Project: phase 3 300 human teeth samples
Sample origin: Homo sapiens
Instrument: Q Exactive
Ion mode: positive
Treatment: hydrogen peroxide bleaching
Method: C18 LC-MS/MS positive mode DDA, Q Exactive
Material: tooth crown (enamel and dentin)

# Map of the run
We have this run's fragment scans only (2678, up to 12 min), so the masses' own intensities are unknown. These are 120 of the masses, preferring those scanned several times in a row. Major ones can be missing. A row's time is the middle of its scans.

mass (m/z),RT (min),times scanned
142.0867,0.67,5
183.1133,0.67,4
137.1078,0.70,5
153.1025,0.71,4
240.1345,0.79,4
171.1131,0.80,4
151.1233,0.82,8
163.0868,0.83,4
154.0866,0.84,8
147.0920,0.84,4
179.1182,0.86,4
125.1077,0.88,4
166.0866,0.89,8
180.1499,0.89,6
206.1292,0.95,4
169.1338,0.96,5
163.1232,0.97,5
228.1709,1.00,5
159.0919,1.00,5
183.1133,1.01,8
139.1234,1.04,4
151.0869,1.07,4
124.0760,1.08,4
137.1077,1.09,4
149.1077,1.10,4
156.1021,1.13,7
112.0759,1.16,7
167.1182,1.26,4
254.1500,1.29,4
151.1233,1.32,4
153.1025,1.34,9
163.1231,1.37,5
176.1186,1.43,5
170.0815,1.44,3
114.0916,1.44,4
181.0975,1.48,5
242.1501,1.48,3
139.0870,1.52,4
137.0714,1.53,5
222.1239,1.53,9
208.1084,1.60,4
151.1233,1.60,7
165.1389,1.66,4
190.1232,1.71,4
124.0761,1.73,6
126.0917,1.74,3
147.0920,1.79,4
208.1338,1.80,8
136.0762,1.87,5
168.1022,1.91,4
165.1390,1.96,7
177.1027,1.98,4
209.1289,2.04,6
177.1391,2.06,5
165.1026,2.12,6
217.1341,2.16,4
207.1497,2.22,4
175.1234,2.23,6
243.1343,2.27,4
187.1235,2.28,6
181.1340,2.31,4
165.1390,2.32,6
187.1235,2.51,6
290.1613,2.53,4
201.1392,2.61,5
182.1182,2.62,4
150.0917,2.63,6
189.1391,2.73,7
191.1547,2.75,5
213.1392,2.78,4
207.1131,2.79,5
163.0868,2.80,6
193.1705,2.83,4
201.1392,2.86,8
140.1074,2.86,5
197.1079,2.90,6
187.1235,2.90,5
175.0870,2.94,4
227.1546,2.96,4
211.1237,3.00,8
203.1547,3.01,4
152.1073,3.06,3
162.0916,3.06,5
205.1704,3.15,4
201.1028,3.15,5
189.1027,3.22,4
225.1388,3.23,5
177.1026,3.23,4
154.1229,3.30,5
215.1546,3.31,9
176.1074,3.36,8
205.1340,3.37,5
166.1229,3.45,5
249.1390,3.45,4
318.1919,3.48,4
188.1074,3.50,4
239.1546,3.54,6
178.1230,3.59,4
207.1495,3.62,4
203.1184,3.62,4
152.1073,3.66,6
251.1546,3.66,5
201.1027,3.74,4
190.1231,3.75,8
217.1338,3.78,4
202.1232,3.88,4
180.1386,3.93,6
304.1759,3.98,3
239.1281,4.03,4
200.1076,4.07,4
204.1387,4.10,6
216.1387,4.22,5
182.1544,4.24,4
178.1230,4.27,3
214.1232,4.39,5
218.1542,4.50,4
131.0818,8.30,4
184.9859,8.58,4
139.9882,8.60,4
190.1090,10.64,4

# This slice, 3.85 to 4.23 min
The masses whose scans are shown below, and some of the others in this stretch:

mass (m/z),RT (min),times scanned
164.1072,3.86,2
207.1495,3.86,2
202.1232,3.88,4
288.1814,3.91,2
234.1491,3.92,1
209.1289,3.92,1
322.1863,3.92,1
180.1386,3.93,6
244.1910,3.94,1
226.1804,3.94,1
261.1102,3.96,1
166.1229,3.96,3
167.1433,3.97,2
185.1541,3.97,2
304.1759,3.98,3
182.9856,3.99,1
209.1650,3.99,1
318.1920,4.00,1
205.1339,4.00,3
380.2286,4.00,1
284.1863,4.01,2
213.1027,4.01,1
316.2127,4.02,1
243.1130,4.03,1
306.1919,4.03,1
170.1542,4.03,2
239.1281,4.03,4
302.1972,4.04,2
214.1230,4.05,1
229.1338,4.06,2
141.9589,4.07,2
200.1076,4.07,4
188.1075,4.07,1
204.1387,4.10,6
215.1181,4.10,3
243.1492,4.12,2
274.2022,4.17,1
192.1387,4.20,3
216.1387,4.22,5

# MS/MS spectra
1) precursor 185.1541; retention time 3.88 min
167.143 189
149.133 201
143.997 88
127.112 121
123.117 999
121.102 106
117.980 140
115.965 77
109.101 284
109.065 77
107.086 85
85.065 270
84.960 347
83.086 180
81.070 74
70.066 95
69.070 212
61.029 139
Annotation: C11H21O2+; most likely C11H20O2 as [M+H]+. No structure assigned. (p = 0.95).
Chance of each structure for C11H20O2 [M+H]+:
  undecane-2,9-dione, CCC(=O)CCCCCCC(C)=O 0.10
  CCC(=O)C1(C)CC(O)CC1(C)C 0.04
  something else 0.86
Annotated peaks:
  167.143 = C11H19O+ (loss of H2O)
  149.133 = C11H17+ (loss of 2 H2O)
  127.112 = C8H15O+ (loss of C3H6O)
  123.117 = C9H15+ (loss of C2H6O2)
  121.102 = C9H13+
  109.101 = C8H13+ (loss of C3H8O2)
  107.086 = C8H11+
  85.065 = C5H9O+ (loss of C6H12O)
  83.086 = C6H11+ (loss of C5H10O2)
  81.070 = C6H9+ (loss of C5H12O2)
  69.070 = C5H9+ (loss of C6H12O2)
  61.029 = C2H5O2+ (loss of C9H16)

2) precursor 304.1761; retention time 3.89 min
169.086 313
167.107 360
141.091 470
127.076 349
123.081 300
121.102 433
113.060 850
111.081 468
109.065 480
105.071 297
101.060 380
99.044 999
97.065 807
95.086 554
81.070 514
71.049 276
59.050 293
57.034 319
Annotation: Candidate ion formulas, none certain: C14H26NO6+, score 0.80. If C14H26NO6+: assigned ions: 169.086 C9H13O3+, 167.107 C10H15O2+, 141.091 C8H13O2+, 127.076 C7H11O2+, 123.081 C8H11O+, 121.102 C9H13+, 113.060 C6H9O2+, 111.081 C7H11O+, 109.065 C7H9O+, 105.071 C8H9+, 101.060 C5H9O2+, 99.044 C5H7O2+, 97.065 C6H9O+, 95.086 C7H11+, 81.070 C6H9+, 71.049 C4H7O+, 59.050 C3H7O+, 57.034 C3H5O+. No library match.

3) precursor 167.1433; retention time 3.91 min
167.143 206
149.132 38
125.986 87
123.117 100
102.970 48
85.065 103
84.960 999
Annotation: Appears at about the same time as scan 1, and together they fit one molecule, C11H20O2, as [M+H]+ there and [M+H-H2O]+ here. So this ion is probably C11H19O+.

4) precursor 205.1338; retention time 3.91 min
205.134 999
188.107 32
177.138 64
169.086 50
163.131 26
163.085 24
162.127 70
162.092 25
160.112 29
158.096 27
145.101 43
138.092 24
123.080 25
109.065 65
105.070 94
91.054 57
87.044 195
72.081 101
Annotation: C12H17N2O+; most likely C12H16N2O as [M+H]+. No structure assigned. (p = 0.73).
Annotated peaks:
  205.134 = C12H17N2O+ precursor
  188.107 = C12H14NO+ (loss of NH3)
  177.138 = C11H17N2+ (loss of CO)
  162.127 = C11H16N+ (loss of HNCO)
  162.092 = C10H12NO+ (loss of C2H5N)
  160.112 = C11H14N+ (loss of CH3NO)
  158.096 = C11H12N+ (loss of CH5NO)
  145.101 = C11H13+ (loss of CH4N2O)
  138.092 = C8H12NO+ (loss of C4H5N)
  123.080 = C8H11O+ (loss of C4H6N2)
  109.065 = C7H9O+ (loss of C5H8N2)
  105.070 = C8H9+ (loss of C4H8N2O)
  91.054 = C7H7+ (loss of C5H10N2O)
  72.081 = C4H10N+ (loss of C8H7NO)

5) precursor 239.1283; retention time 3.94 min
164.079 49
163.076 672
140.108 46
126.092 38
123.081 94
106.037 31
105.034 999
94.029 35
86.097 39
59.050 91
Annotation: C13H19O4+; most likely C13H18O4 as [M+H]+. No structure assigned. (p = 0.96).
Chance of each structure for C13H18O4 [M+H]+:
  2-[2-(2-methoxyethoxy)ethoxy]-1-phenylethanone, COCCOCCOCC(=O)c1ccccc1 0.14
  1-(2-hydroxypropoxy)propan-2-yl benzoate, CC(O)COCC(C)OC(=O)c1ccccc1 0.09
  something else 0.77
Annotated peaks:
  163.076 = C10H11O2+ (loss of C3H8O2)
  123.081 = C8H11O+ (loss of C5H8O3)
  105.034 = C7H5O+ (loss of C6H14O3)
  59.050 = C3H7O+ (loss of C10H12O3)

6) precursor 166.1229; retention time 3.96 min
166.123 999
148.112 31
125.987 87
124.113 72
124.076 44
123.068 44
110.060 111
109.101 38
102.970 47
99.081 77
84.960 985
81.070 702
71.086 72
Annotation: Ion formula probably C10H16NO+.

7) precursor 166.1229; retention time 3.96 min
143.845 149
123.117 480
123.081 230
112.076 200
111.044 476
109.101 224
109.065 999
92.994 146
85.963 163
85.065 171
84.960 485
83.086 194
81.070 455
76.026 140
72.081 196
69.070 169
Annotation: Ion formula C10H16NO+; adduct and structure open. (p = 0.99).
Annotated peaks:
  123.117 = C9H15+ (loss of HNCO)
  123.081 = C8H11O+ (loss of C2H5N)
  112.076 = C6H10NO+ (loss of C4H6)
  109.101 = C8H13+ (loss of C2H3NO)
  109.065 = C7H9O+ (loss of C3H7N)
  85.065 = C5H9O+ (loss of C5H7N)
  83.086 = C6H11+ (loss of C4H5NO)
  81.070 = C6H9+ (loss of C4H7NO)
  72.081 = C4H10N+ (loss of C6H6O)
  69.070 = C5H9+ (loss of C5H7NO)

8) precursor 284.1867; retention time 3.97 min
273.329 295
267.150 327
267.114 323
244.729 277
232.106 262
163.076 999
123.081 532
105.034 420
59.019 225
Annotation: Ion formula probably C15H26NO4+. A better scan would help confirm this.

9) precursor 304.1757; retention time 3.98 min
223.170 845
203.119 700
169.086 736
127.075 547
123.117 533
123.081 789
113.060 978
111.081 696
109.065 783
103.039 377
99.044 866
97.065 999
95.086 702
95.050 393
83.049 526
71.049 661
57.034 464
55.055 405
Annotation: Candidate ion formulas, none certain: C14H26NO6+, score 0.83. If C14H26NO6+: peaks explained: 169.086 C9H13O3+, 127.075 C7H11O2+, 123.117 C9H15+, 123.081 C8H11O+, 113.060 C6H9O2+, 111.081 C7H11O+, 109.065 C7H9O+, 103.039 C4H7O3+, 99.044 C5H7O2+, 97.065 C6H9O+, 95.086 C7H11+, 95.050 C6H7O+, 83.049 C5H7O+, 71.049 C4H7O+, 57.034 C3H5O+, 55.055 C4H7+. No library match.

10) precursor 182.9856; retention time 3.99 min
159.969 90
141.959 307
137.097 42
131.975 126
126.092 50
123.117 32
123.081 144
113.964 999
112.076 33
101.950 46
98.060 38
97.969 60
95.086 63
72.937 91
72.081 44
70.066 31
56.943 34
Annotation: Likely inorganic or metal-containing ion. (p = 0.80)

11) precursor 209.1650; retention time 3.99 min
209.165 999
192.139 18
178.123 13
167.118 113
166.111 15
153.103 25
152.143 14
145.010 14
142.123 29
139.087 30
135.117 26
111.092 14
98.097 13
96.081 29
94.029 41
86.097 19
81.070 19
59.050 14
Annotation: Ion formula probably C12H21N2O+. (p = 0.81).
Annotated peaks:
  209.165 = C12H21N2O+ precursor
  192.139 = C12H18NO+ (loss of NH3)
  178.123 = C11H16NO+ (loss of CH5N)
  167.118 = C9H15N2O+ (loss of C3H6)
  166.111 = C9H14N2O+•
  153.103 = C8H13N2O+ (loss of C4H8)
  152.143 = C10H18N+ (loss of C2H3NO)
  142.123 = C8H16NO+ (loss of C4H5N)
  139.087 = C7H11N2O+ (loss of C5H10)
  135.117 = C10H15+ (loss of C2H6N2O)
  111.092 = C6H11N2+ (loss of C6H10O)
  98.097 = C6H12N+ (loss of C6H9NO)
  96.081 = C6H10N+ (loss of C6H11NO)
  94.029 = C5H4NO+ (loss of C7H17N)
  86.097 = C5H12N+ (loss of C7H9NO)
  81.070 = C6H9+ (loss of C6H12N2O)
  59.050 = C3H7O+ (loss of C9H14N2)

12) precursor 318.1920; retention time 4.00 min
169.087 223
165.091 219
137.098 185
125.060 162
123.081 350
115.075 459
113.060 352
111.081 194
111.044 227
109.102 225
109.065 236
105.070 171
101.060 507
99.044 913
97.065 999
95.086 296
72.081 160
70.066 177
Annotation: Candidate ion formulas, none certain: C15H28NO6+, score 0.71. If C15H28NO6+: peaks explained: 169.087 C9H13O3+, 165.091 C10H13O2+, 125.060 C7H9O2+, 123.081 C8H11O+, 115.075 C6H11O2+, 113.060 C6H9O2+, 111.081 C7H11O+, 111.044 C6H7O2+, 109.102 C8H13+, 109.065 C7H9O+, 105.070 C8H9+, 101.060 C5H9O2+, 99.044 C5H7O2+, 97.065 C6H9O+, 95.086 C7H11+, 72.081 C4H10N+, 70.066 C4H8N+. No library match.

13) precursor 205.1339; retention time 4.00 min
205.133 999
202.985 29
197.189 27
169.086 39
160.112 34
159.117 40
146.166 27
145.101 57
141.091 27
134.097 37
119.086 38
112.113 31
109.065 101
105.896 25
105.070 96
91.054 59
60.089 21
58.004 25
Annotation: Ion formula probably C12H17N2O+. (p = 0.83).
Annotated peaks:
  205.133 = C12H17N2O+ precursor
  160.112 = C11H14N+ (loss of CH3NO)
  145.101 = C11H13+ (loss of CH4N2O)
  134.097 = C9H12N+ (loss of C3H5NO)
  119.086 = C9H11+ (loss of C3H6N2O)
  112.113 = C7H14N+ (loss of C5H3NO)
  109.065 = C7H9O+ (loss of C5H8N2)
  105.070 = C8H9+ (loss of C4H8N2O)
  91.054 = C7H7+ (loss of C5H10N2O)

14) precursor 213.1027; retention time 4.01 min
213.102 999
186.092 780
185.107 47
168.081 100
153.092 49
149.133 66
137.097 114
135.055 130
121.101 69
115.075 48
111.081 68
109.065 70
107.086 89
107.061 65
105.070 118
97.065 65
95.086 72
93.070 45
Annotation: C13H13N2O+; most likely C13H12N2O as [M+H]+. No structure assigned. (p = 0.85).
Annotated peaks:
  213.102 = C13H13N2O+ precursor
  186.092 = C12H12NO+ (loss of HCN)
  185.107 = C12H13N2+ (loss of CO)
  168.081 = C12H10N+ (loss of CH3NO)
  135.055 = C7H7N2O+ (loss of C6H6)
  109.065 = C7H9O+ (loss of C6H4N2)
  107.061 = C6H7N2+ (loss of C7H6O)
  105.070 = C8H9+ (loss of C5H4N2O)
  97.065 = C6H9O+ (loss of C7H4N2)
  93.070 = C7H9+ (loss of C6H4N2O)

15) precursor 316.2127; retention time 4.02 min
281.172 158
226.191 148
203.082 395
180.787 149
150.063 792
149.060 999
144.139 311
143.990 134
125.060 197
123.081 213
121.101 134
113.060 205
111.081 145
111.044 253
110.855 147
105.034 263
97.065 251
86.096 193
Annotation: Ion formula probably C16H30NO5+. (p = 0.55).
Annotated peaks:
  149.060 = C9H9O2+
  125.060 = C7H9O2+ (loss of C9H21NO3)
  123.081 = C8H11O+ (loss of C8H19NO4)
  121.101 = C9H13+ (loss of C7H17NO5)
  113.060 = C6H9O2+
  111.081 = C7H11O+
  111.044 = C6H7O2+
  105.034 = C7H5O+
  97.065 = C6H9O+

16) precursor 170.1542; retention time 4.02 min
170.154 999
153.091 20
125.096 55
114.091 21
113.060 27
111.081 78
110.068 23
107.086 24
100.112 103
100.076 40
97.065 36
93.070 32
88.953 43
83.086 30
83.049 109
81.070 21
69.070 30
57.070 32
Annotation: C10H20NO+; most likely C10H19NO as [M+H]+. No structure assigned. (p = 0.88).
Annotated peaks:
  170.154 = C10H20NO+ precursor
  125.096 = C8H13O+ (loss of C2H7N)
  114.091 = C6H12NO+ (loss of C4H8)
  111.081 = C7H11O+ (loss of C3H9N)
  107.086 = C8H11+
  100.112 = C6H14N+ (loss of C4H6O)
  100.076 = C5H10NO+ (loss of C5H10)
  97.065 = C6H9O+ (loss of C4H11N)
  93.070 = C7H9+
  83.086 = C6H11+ (loss of C4H9NO)
  83.049 = C5H7O+ (loss of C5H13N)
  81.070 = C6H9+ (loss of C4H11NO)
  69.070 = C5H9+ (loss of C5H11NO)
  57.070 = C4H9+ (loss of C6H11NO)

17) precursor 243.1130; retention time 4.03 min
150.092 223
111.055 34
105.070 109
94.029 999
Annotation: Ion formula C14H15N2O2+; adduct and structure open. (p = 0.91).
Annotated peaks:
  150.092 = C9H12NO+ (loss of C5H3NO)
  105.070 = C8H9+ (loss of C6H6N2O2)
  94.029 = C5H4NO+ (loss of C9H11NO)

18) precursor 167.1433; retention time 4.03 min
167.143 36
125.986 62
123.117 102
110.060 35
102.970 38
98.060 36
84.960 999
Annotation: Elutes with scan 1, and together they fit one molecule, C11H20O2, as [M+H]+ there and [M+H-H2O]+ here. That would make the ion C11H19O+.

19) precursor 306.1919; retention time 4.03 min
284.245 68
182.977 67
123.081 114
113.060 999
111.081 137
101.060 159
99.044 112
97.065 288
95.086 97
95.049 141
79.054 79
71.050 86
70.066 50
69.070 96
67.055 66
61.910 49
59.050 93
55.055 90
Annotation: Candidate ion formulas, none certain: C14H28NO6+, score 0.85. If C14H28NO6+: peaks explained: 123.081 C8H11O+, 113.060 C6H9O2+, 111.081 C7H11O+, 101.060 C5H9O2+, 99.044 C5H7O2+, 97.065 C6H9O+, 95.086 C7H11+, 95.049 C6H7O+, 79.054 C6H7+, 71.050 C4H7O+, 69.070 C5H9+, 67.055 C5H7+, 59.050 C3H7O+, 55.055 C4H7+. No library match.

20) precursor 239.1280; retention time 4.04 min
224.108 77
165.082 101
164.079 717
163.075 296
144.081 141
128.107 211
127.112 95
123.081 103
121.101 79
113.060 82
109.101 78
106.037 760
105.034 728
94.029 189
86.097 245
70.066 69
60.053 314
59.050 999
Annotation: Small ions: 144.081 C10H10N+, 128.107 C7H14NO+, 127.112 C8H15O+, 123.081 C8H11O+, 121.101 C9H13+, 113.060 C6H9O2+, 109.101 C8H13+, 86.097 C5H12N+, 70.066 C4H8N+, 59.050 C3H7O+. Commonly read as 86.097 (leucine or isoleucine immonium), though other structures fit. Formula: undetermined. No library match.

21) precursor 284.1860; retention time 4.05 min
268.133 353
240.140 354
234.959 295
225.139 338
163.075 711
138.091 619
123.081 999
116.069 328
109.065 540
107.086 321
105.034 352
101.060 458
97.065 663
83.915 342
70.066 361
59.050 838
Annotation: Ion formula probably C15H26NO4+. (p = 0.76).
Annotated peaks:
  138.091 = C8H12NO+ (loss of C7H14O3)
  123.081 = C8H11O+ (loss of C7H15NO3)
  109.065 = C7H9O+ (loss of C8H17NO3)
  107.086 = C8H11+ (loss of C7H15NO4)
  105.034 = C7H5O+
  101.060 = C5H9O2+ (loss of C10H17NO2)
  97.065 = C6H9O+ (loss of C9H17NO3)
  70.066 = C4H8N+
  59.050 = C3H7O+

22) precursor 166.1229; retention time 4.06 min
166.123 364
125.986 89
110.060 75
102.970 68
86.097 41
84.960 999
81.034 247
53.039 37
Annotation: Ion formula probably C10H16NO+. Some main peaks are unassigned, so the spectrum may be mixed.

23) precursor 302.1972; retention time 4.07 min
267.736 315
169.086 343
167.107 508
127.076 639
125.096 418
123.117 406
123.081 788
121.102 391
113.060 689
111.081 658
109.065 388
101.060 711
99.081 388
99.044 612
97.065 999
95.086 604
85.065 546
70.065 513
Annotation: Ion formula probably C15H28NO5+. A better scan would help confirm this. (p = 0.61).
Annotated peaks:
  169.086 = C9H13O3+ (loss of C6H15NO2)
  167.107 = C10H15O2+ (loss of C5H13NO3)
  127.076 = C7H11O2+ (loss of C8H17NO3)
  125.096 = C8H13O+ (loss of C7H15NO4)
  123.117 = C9H15+ (loss of C6H13NO5)
  123.081 = C8H11O+ (loss of C7H17NO4)
  121.102 = C9H13+ (loss of C6H15NO5)
  113.060 = C6H9O2+ (loss of C9H19NO3)
  111.081 = C7H11O+ (loss of C8H17NO4)
  109.065 = C7H9O+ (loss of C8H19NO4)
  101.060 = C5H9O2+
  99.081 = C6H11O+
  99.044 = C5H7O2+
  97.065 = C6H9O+
  95.086 = C7H11+
  85.065 = C5H9O+

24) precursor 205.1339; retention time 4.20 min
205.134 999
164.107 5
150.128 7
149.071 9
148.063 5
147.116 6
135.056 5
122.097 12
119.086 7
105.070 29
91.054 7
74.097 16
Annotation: C12H17N2O+; most likely C12H16N2O as [M+H]+. No structure assigned. (p = 0.86).
Annotated peaks:
  205.134 = C12H17N2O+ precursor
  164.107 = C10H14NO+ (loss of C2H3N)
  150.128 = C10H16N+ (loss of C2HNO)
  149.071 = C8H9N2O+ (loss of C4H8)
  148.063 = C8H8N2O+•
  147.116 = C11H15+ (loss of CH2N2O)
  135.056 = C7H7N2O+ (loss of C5H10)
  122.097 = C8H12N+ (loss of C4H5NO)
  119.086 = C9H11+ (loss of C3H6N2O)
  105.070 = C8H9+ (loss of C4H8N2O)
  91.054 = C7H7+ (loss of C5H10N2O)
  74.097 = C4H12N+ (loss of C8H5NO)

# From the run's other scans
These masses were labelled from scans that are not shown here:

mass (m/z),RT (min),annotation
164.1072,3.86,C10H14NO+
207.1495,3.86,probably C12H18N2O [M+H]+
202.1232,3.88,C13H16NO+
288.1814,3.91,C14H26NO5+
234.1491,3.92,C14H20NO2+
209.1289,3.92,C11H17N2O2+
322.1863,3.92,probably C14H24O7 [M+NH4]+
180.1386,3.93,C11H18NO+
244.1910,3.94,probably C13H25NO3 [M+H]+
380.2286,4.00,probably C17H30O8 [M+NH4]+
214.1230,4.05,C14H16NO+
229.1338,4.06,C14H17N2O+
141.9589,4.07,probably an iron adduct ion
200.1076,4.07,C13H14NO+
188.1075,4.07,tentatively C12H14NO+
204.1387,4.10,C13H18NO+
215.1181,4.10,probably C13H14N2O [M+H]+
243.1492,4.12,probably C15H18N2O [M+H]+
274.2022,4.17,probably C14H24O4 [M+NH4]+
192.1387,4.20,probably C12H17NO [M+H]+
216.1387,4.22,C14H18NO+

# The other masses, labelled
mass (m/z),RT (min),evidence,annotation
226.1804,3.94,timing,probably [M+H-H2O]+ of the molecule that gives 244.1910 (C13H25NO3)
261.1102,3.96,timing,probably [M+Na]+ of the molecule that gives 239.1281 (C13H18O4)
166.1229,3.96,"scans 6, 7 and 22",tentatively C10H16NO+
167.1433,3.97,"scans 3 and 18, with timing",probably [M+H-H2O]+ of the molecule that gives 185.1541 (C11H20O2)
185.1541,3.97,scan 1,probably C11H20O2 [M+H]+
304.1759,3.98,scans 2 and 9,unknown
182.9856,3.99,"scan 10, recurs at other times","probably an inorganic or metal-containing ion (perhaps background, or a peak's tail)"
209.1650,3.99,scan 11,tentatively C12H21N2O+
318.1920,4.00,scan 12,unknown
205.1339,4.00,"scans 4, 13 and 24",probably C12H16N2O [M+H]+
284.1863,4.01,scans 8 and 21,tentatively C15H26NO4+
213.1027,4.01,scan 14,probably C13H12N2O [M+H]+
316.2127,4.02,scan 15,tentatively C16H30NO5+
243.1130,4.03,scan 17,C14H15N2O2+
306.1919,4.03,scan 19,unknown
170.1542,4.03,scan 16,probably C10H19NO [M+H]+
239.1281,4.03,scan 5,probably C13H18O4 [M+H]+
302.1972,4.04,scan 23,tentatively C15H28NO5+

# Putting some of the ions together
- At 3.94 min, 2 masses probably come from one molecule, C13H25NO3: 244.1910 [M+H]+ and 226.1804 [M+H-H2O]+.
- At 3.97 min, 2 masses probably come from one molecule, C11H20O2: 185.1541 [M+H]+ and 167.1433 [M+H-H2O]+.
- At 4.03 min, 2 masses probably come from one molecule, C13H18O4: 239.1281 [M+H]+ and 261.1102 [M+Na]+.